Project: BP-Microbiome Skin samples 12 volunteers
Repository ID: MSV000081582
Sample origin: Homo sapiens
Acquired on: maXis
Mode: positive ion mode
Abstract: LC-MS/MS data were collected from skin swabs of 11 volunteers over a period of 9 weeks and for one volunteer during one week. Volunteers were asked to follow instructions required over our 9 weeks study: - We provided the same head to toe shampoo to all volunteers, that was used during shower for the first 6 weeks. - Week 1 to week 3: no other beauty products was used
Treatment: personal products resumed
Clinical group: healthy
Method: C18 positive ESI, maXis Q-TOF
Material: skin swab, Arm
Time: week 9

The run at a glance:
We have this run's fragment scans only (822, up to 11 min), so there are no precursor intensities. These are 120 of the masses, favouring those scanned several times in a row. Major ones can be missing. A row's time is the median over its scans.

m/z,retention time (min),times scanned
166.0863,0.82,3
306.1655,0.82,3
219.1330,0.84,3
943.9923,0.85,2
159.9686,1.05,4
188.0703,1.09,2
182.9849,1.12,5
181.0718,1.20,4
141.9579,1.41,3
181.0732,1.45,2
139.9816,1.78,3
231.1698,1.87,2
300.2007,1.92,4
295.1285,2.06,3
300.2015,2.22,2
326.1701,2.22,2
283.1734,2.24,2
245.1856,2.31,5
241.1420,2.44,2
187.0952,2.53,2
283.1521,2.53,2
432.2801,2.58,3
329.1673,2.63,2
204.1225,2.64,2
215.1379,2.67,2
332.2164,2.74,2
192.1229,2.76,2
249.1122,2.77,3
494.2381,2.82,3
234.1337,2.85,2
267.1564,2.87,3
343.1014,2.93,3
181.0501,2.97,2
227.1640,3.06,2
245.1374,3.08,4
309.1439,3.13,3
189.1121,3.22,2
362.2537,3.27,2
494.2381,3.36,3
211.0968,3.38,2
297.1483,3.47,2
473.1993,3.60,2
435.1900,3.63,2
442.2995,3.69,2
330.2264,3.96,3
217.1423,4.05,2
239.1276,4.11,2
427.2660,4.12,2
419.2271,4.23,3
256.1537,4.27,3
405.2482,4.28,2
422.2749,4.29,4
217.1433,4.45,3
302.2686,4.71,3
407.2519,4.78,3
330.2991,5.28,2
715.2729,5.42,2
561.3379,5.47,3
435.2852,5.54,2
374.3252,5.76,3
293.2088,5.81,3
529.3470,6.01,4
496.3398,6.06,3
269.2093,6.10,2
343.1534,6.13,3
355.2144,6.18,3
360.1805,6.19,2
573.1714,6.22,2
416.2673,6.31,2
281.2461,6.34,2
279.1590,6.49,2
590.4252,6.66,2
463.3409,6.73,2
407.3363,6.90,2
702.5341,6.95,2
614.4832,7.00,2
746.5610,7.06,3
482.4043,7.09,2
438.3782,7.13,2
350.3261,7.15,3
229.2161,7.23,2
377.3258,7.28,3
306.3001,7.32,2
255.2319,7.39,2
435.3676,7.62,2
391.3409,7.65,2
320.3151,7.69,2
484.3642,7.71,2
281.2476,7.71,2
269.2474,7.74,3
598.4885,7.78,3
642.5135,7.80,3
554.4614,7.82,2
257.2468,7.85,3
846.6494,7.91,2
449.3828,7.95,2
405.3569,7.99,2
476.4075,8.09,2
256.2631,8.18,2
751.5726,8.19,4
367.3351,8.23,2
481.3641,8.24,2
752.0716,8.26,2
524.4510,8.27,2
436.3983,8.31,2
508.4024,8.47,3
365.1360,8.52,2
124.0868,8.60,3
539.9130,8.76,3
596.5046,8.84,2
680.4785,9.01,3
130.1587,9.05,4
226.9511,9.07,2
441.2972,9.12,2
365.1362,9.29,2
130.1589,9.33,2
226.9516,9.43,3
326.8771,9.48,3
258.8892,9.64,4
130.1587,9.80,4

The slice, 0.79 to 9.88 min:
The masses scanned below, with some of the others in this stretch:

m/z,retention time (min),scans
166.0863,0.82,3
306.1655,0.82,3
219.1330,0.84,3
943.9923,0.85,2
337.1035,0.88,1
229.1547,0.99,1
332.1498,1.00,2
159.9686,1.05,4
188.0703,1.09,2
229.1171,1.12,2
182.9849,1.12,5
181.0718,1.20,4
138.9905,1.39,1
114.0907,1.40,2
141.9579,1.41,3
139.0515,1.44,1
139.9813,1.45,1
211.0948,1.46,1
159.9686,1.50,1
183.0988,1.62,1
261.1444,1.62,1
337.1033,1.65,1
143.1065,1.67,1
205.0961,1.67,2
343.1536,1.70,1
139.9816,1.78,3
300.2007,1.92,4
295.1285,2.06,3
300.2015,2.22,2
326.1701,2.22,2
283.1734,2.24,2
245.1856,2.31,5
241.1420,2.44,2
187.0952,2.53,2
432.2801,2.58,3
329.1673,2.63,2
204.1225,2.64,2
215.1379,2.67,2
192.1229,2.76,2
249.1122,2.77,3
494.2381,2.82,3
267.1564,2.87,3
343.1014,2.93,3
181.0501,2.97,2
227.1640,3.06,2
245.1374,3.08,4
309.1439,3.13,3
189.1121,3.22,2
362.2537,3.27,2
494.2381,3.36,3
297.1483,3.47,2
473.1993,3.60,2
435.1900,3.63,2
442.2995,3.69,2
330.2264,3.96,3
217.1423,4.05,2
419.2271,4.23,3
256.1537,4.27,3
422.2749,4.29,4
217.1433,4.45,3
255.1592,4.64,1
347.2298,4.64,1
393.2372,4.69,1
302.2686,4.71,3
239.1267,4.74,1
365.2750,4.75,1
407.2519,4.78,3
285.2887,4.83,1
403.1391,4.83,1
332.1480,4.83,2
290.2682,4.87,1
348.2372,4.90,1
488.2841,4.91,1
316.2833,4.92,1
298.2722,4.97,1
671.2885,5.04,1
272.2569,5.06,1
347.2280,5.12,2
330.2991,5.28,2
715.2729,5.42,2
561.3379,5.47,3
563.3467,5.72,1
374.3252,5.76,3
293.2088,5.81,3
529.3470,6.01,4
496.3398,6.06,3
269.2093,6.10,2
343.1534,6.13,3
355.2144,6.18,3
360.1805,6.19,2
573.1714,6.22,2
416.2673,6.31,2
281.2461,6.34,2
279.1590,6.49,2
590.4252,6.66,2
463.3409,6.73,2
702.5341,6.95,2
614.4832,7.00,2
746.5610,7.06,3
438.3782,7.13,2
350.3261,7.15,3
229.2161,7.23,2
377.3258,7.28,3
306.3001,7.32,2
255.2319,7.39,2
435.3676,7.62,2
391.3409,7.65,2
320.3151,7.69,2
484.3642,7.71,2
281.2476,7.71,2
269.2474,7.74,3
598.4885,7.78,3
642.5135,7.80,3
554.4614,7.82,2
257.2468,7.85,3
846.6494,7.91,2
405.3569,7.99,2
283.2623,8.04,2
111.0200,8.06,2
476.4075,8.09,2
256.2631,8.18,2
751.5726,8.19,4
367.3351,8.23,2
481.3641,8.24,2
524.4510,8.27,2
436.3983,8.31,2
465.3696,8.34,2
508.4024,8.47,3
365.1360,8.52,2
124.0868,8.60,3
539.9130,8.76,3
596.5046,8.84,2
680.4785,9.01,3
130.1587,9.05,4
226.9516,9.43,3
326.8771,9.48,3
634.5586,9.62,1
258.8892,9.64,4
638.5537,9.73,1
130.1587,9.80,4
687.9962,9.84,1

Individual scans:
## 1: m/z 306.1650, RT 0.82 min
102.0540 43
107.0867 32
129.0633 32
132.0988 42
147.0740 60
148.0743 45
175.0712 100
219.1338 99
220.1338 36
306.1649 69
Ion formula C12H24N3O6+; adduct and structure open. A better scan would help confirm this.

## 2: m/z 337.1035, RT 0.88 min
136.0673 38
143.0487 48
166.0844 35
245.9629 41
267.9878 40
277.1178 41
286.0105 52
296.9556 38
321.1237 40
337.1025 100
Ion formula C18H18NaO5+; adduct and structure open. This ion alone may not settle the call.

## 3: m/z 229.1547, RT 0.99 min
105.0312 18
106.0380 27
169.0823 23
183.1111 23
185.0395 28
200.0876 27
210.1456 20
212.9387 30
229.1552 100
Ion formula probably C11H21N2O3+. This ion alone may not settle the call.

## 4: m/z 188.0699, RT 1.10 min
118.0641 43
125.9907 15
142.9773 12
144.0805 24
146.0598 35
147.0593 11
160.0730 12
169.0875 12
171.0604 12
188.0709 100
Ion formula C11H10NO2+; adduct and structure open.

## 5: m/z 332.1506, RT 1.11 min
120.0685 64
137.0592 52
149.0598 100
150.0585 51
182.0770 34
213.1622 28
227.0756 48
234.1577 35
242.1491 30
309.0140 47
Ion formula probably C18H22NO5+. A better scan would help confirm this.

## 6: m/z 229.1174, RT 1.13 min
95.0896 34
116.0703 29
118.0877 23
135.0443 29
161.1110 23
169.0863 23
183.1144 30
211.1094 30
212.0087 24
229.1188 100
Ion formula C10H17N2O4+; adduct and structure open. A better scan would help confirm this.

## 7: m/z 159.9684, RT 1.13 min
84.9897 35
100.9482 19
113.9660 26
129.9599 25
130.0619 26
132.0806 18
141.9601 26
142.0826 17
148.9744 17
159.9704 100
Ion formula probably C4H2NO4S+. A better scan would help confirm this.

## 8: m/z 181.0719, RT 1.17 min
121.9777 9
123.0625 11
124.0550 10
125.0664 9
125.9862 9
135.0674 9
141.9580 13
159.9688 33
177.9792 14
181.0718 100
Ion formula probably C7H9N4O2+. The call may need more than this one scan.

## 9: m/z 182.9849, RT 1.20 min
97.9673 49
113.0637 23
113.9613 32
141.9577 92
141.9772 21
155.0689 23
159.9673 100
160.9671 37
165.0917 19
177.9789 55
Likely inorganic or metal-containing ion. A better scan would help confirm this. Confidence 0.78.

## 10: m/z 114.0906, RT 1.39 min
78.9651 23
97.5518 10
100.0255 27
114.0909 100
Ion formula C6H12NO+; adduct and structure open. A better scan would help confirm this.

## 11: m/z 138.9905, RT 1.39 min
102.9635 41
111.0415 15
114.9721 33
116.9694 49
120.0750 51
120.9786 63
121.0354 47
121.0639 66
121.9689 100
Likely inorganic or metal-containing ion. A better scan would help confirm this. Confidence 0.71.

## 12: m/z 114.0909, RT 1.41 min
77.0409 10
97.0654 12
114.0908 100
Ion formula C6H12NO+; adduct and structure open. A better scan would help confirm this. Confidence 0.92.
Peaks:
97.0654: C6H9O+ loss of NH3
114.0908: precursor

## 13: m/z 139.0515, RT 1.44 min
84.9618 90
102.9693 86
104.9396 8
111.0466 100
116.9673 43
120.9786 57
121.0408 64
C6H7N2O2+; most likely C6H6N2O2 as [M+H]+. No structure assigned.

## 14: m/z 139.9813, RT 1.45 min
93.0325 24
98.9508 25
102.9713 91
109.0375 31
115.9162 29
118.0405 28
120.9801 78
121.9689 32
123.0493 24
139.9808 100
Likely inorganic or metal-containing ion. A better scan would help confirm this. Confidence 0.77.

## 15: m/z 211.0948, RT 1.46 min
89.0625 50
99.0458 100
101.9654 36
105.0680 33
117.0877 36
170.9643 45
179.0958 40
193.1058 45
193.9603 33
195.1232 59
Ion formula C11H15O4+; adduct and structure open. A better scan would help confirm this. Some main peaks are unassigned, so the spectrum may be mixed.

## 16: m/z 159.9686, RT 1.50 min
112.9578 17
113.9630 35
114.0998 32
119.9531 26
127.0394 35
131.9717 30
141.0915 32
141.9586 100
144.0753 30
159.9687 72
Ion formula probably C4H2NO4S+. A better scan would help confirm this.

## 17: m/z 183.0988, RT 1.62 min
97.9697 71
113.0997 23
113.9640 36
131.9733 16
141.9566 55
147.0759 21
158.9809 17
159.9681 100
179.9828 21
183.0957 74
Likely inorganic or metal-containing ion. Confidence 0.80.

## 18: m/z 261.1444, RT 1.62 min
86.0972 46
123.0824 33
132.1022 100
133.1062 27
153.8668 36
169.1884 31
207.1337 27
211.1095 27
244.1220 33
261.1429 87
Tentatively gamma-Glutamylleucine, CC(C)CC(NC(=O)CCC(N)C(=O)O)C(=O)O or a related isomer (C11H20N2O5, [M+H]+).

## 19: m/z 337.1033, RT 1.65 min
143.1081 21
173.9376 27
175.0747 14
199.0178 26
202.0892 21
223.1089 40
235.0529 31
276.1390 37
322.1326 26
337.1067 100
Ion formula C18H18NaO5+; adduct and structure open. This ion alone may not settle the call.

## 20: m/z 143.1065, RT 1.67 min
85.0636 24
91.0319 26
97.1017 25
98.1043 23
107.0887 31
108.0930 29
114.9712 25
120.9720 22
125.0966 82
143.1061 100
C8H15O2+; most likely C8H14O2 as [M+H]+. No structure assigned.

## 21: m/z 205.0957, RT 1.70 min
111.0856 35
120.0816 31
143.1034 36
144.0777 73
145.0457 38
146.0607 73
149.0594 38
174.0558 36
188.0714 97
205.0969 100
Ion formula C11H13N2O2+; adduct and structure open. A better scan would help confirm this.

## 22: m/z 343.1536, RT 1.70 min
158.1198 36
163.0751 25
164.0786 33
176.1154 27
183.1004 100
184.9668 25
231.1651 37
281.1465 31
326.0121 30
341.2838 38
Ion formula probably C20H23O5+. A better scan would help confirm this. Some main peaks are unassigned, so the spectrum may be mixed.

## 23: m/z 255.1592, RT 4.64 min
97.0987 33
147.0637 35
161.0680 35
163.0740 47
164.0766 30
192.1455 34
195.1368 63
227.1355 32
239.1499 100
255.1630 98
Losses from the precursor: C2H4O2 to 195.1368. Formula: undetermined. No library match.

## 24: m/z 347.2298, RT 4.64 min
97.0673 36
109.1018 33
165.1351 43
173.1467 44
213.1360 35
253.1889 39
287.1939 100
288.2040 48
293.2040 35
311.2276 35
Ion formula probably C15H31N4O5+. The call may need more than this one scan.

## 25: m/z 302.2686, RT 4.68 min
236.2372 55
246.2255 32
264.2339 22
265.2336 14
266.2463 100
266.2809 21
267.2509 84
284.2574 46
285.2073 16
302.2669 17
Ion formula probably C17H36NO3+.

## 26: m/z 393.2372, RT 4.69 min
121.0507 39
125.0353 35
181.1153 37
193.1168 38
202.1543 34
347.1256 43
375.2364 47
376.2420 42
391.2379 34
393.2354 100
Formula: undetermined. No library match.

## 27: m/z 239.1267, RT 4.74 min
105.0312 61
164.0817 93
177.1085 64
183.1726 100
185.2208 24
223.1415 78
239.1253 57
Ion formula probably C13H19O4+. A better scan would help confirm this. Some main peaks are unassigned, so the spectrum may be mixed.

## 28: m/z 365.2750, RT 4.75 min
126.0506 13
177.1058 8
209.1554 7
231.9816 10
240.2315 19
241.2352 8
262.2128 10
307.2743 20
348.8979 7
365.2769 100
Ion formula probably C19H38N2NaO3+. A better scan would help confirm this.

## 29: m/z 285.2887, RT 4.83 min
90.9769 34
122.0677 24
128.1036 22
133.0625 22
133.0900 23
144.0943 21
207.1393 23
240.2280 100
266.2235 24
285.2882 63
Ion formula C17H37N2O+; adduct and structure open. A better scan would help confirm this. Some main peaks are unassigned, so the spectrum may be mixed.

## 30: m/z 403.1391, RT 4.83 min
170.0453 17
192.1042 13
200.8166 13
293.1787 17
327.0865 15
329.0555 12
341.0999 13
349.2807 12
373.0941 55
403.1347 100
C21H23O8+; most likely C21H22O8 as [M+H]+. No structure assigned.

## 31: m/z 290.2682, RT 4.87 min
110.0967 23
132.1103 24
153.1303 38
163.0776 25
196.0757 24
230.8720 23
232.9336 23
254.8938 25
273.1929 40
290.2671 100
Ion formula probably C16H36NO3+. A better scan would help confirm this. Some main peaks are unassigned, so the spectrum may be mixed.

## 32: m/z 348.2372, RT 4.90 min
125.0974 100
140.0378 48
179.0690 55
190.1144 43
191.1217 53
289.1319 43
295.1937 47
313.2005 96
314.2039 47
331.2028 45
Losses from the precursor: H2O + NH3 to 313.2005. Small ions: 125.0974 C8H13O+. Formula: undetermined. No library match.

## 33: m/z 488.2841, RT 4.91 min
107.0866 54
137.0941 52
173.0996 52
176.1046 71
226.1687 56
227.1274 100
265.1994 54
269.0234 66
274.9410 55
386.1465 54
Small ions: 107.0866 C8H11+. Formula: undetermined. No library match.

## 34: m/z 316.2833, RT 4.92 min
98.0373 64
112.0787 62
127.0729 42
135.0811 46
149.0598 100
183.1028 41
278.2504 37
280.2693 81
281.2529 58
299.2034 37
Ion formula probably C18H38NO3+. A better scan would help confirm this. Some main peaks are unassigned, so the spectrum may be mixed.

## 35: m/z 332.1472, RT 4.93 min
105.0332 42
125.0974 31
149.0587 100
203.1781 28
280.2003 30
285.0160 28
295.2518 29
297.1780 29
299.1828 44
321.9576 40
Ion formula probably C18H22NO5+. A better scan would help confirm this. Some main peaks are unassigned, so the spectrum may be mixed.

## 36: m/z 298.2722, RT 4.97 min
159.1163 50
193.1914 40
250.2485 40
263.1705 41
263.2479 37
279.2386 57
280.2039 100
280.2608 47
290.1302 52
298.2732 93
Ion formula C18H36NO2+; adduct and structure open. A better scan would help confirm this. Some main peaks are unassigned, so the spectrum may be mixed.

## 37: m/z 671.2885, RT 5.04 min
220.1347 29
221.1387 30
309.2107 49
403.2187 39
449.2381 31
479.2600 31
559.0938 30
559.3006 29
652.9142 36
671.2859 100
C30H48NaO15+; most likely C30H48O15 as [M+Na]+. No structure assigned. This ion alone may not settle the call. Confidence 0.73.
Peaks:
221.1387: C10H21O5+
403.2187: C16H35O11+
671.2859: precursor

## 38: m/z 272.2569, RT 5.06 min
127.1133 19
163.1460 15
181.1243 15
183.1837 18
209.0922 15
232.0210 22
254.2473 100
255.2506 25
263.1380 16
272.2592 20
Ion formula probably C16H34NO2+. Some main peaks are unassigned, so the spectrum may be mixed.

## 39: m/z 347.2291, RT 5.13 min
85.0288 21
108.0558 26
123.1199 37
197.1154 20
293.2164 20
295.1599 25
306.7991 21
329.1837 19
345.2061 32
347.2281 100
Small ions: 85.0288 C4H5O2+. Formula: undetermined. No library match.

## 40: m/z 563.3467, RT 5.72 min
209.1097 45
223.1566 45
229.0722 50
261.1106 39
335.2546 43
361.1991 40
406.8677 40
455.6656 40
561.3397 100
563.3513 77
Formula: undetermined. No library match.

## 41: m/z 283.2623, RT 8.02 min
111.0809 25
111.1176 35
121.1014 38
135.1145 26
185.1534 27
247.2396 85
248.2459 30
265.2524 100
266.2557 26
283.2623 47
C18H35O2+; most likely C18H34O2 as [M+H]+. No structure assigned. Confidence 0.85.
Peaks:
111.0809: C7H11O+ loss of C11H24O
111.1176: C8H15+ loss of C10H20O2
121.1014: C9H13+
185.1534: C11H21O2+ loss of C7H14
247.2396: C18H31+ loss of 2 H2O
265.2524: C18H33O+ loss of H2O
283.2623: precursor

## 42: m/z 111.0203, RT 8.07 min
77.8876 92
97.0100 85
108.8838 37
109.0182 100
Ion formula probably C2H8O3P+. Some main peaks are unassigned, so the spectrum may be mixed.

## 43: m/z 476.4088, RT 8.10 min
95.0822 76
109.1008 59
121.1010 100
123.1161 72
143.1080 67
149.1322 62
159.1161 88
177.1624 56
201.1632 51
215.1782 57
Ion formula probably C30H54NO3+.

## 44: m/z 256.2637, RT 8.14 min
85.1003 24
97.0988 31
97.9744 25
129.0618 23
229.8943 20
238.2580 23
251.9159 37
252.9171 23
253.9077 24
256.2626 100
Ion formula probably C16H34NO+. Some main peaks are unassigned, so the spectrum may be mixed.

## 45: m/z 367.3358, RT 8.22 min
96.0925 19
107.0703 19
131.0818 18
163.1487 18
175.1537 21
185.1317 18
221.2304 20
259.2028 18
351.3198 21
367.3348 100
Ion formula probably C27H43+. A better scan would help confirm this. Some main peaks are unassigned, so the spectrum may be mixed.

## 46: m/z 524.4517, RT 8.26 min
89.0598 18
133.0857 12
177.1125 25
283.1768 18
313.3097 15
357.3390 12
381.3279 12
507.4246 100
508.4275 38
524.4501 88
C28H62NO7+; most likely C28H58O7 as [M+NH4]+. No structure assigned. Confidence 0.75.
Peaks:
283.1768: C12H27O7+
507.4246: C28H59O7+ loss of NH3
524.4501: precursor
Possible structures for C28H58O7 [M+NH4]+ (probability):
CCCCCCCCCCCCCCCCOCCOCCOCCOCCOCCOCCO (44%)
something else (56%)

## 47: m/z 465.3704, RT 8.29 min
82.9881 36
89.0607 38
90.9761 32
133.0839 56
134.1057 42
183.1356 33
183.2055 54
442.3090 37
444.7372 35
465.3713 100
Ion formula probably C30H50NaO2+. This ion alone may not settle the call. Some main peaks are unassigned, so the spectrum may be mixed.

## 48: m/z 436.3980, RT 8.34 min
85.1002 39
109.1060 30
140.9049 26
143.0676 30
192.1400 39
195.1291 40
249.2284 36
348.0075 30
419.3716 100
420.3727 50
Ion formula probably C24H54NO5+. A better scan would help confirm this. Some main peaks are unassigned, so the spectrum may be mixed.

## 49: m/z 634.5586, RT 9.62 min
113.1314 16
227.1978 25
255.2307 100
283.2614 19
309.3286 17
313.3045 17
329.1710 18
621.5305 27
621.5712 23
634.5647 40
Small ions: 113.1314 C8H17+. Formula: undetermined. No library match.

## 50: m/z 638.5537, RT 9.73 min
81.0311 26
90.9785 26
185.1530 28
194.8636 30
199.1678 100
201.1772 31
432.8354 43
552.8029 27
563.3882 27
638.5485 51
Formula: undetermined. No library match.

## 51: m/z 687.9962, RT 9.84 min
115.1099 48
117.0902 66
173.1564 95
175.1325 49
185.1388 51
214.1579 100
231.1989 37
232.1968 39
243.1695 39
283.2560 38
Formula: undetermined. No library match.

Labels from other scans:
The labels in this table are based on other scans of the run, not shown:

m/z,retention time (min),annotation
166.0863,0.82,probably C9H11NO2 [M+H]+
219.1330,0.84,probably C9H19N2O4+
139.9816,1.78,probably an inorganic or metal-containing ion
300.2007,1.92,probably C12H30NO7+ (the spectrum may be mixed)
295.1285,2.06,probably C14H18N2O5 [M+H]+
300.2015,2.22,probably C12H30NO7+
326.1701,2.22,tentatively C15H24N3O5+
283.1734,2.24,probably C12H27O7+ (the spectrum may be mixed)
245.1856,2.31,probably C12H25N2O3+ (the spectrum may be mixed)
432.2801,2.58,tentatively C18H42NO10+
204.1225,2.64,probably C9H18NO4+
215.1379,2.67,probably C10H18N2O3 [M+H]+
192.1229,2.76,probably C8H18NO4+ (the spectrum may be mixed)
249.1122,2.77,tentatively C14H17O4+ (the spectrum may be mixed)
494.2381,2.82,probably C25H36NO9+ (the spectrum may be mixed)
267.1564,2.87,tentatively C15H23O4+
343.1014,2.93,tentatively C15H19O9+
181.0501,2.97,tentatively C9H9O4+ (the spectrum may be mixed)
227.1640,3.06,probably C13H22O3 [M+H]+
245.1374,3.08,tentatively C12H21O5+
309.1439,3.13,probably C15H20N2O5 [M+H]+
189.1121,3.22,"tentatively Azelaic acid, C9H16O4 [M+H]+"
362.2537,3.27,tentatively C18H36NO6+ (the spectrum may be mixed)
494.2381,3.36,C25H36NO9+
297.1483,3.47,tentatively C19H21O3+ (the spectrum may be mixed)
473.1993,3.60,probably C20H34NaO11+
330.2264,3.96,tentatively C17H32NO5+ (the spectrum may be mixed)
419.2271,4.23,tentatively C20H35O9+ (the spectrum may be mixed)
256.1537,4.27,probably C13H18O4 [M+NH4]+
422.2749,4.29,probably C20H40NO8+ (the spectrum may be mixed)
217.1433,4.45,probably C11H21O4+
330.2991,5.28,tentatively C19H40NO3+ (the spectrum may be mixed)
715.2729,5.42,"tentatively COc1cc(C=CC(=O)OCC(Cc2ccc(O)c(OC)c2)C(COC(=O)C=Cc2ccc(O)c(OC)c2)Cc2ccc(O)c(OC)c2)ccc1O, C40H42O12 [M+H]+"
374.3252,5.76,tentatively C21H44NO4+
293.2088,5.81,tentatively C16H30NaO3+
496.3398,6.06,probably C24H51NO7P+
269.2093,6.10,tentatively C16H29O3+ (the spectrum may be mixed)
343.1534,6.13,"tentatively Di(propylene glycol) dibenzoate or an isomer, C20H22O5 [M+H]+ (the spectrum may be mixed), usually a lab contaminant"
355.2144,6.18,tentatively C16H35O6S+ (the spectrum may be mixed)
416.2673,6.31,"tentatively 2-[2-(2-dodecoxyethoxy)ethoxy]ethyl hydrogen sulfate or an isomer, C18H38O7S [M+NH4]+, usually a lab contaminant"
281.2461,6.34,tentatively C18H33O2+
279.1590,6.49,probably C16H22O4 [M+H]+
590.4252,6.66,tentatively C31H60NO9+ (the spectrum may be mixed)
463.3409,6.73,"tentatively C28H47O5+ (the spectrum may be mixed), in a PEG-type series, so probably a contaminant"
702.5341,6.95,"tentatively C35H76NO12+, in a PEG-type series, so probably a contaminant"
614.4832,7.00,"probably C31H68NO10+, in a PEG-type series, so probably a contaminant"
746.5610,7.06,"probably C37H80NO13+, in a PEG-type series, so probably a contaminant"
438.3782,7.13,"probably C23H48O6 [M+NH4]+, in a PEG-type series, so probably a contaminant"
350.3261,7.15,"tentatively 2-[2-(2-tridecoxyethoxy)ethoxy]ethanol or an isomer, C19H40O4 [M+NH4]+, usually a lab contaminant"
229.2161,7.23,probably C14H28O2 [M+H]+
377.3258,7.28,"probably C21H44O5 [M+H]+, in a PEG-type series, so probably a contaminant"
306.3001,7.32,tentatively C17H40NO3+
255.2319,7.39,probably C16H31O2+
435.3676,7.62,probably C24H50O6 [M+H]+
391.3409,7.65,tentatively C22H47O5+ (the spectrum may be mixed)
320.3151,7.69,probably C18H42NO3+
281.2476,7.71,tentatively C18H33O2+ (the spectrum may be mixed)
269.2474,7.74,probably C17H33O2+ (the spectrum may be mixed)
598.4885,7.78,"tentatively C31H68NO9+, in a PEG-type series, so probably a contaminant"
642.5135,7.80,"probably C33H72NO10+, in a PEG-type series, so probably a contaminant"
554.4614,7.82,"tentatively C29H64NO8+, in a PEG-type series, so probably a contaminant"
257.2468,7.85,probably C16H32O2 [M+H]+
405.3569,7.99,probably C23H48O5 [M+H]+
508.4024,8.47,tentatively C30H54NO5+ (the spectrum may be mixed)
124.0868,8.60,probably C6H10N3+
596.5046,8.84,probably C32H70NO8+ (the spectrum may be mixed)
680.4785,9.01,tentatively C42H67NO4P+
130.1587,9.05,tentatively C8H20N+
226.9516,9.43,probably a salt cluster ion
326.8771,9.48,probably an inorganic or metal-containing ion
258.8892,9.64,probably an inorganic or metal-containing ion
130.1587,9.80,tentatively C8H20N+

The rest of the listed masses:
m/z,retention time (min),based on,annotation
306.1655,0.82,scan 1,probably C12H24N3O6+
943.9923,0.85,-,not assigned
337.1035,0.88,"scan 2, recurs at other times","probably C18H18NaO5+ (perhaps background, or a peak's tail)"
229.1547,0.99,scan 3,tentatively C11H21N2O3+
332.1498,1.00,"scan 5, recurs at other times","tentatively C18H22NO5+ (perhaps background, or a peak's tail)"
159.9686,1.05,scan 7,tentatively C4H2NO4S+
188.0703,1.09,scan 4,probably C11H10NO2+
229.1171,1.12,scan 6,probably C10H17N2O4+
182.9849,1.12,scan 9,probably an inorganic or metal-containing ion
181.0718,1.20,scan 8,tentatively C7H9N4O2+
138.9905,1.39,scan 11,probably an inorganic or metal-containing ion
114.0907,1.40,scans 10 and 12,probably C6H12NO+
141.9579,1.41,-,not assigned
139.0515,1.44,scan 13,probably C6H6N2O2 [M+H]+
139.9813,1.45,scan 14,probably an inorganic or metal-containing ion
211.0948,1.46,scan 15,probably C11H15O4+ (the spectrum may be mixed)
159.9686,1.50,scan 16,tentatively C4H2NO4S+
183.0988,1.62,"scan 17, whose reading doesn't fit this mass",not assigned
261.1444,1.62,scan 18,"tentatively gamma-Glutamylleucine or an isomer, C11H20N2O5 [M+H]+"
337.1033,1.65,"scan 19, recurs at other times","probably C18H18NaO5+ (perhaps background, or a peak's tail)"
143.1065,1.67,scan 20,probably C8H14O2 [M+H]+
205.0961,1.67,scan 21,probably C11H13N2O2+
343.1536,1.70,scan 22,tentatively C20H23O5+ (the spectrum may be mixed)
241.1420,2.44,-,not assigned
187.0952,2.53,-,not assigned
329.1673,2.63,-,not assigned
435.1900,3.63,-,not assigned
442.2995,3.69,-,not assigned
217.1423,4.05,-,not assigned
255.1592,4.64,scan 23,not assigned
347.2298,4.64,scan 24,tentatively C15H31N4O5+
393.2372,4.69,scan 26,not assigned
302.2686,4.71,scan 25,tentatively C17H36NO3+
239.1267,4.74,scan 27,tentatively C13H19O4+ (the spectrum may be mixed)
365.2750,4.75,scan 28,tentatively C19H38N2NaO3+
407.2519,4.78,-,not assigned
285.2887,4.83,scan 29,probably C17H37N2O+ (the spectrum may be mixed)
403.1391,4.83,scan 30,probably C21H22O8 [M+H]+
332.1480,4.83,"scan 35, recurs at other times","tentatively C18H22NO5+ (the spectrum may be mixed) (perhaps background, or a peak's tail)"
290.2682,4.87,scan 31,tentatively C16H36NO3+ (the spectrum may be mixed)
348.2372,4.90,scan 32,not assigned
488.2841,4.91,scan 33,not assigned
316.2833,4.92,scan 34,tentatively C18H38NO3+ (the spectrum may be mixed)
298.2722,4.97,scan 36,probably C18H36NO2+ (the spectrum may be mixed)
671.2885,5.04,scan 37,probably C30H48O15 [M+Na]+
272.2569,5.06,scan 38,tentatively C16H34NO2+ (the spectrum may be mixed)
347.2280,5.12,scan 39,not assigned
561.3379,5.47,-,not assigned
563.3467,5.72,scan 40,not assigned
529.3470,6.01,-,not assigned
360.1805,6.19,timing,"probably [M+NH4]+ of the molecule that gives 343.1534 (tentatively Di(propylene glycol) dibenzoate or an isomer), usually a lab contaminant"
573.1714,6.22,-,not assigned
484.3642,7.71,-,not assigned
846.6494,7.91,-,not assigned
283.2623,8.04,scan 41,probably C18H34O2 [M+H]+
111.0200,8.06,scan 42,tentatively C2H8O3P+ (the spectrum may be mixed)
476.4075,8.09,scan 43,tentatively C30H54NO3+
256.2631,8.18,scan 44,tentatively C16H34NO+ (the spectrum may be mixed)
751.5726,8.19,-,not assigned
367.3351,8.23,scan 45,tentatively C27H43+ (the spectrum may be mixed)
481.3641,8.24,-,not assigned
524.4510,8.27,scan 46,probably C28H58O7 [M+NH4]+
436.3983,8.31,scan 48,tentatively C24H54NO5+ (the spectrum may be mixed)
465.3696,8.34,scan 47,tentatively C30H50NaO2+ (the spectrum may be mixed)
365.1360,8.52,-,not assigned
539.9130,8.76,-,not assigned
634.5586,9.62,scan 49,not assigned
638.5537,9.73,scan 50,not assigned
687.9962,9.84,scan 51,not assigned

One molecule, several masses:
- At 6.13 min, 2 masses probably come from one molecule, tentatively Di(propylene glycol) dibenzoate or an isomer (C20H22O5), usually a lab contaminant: 343.1534 [M+H]+ and 360.1805 [M+NH4]+.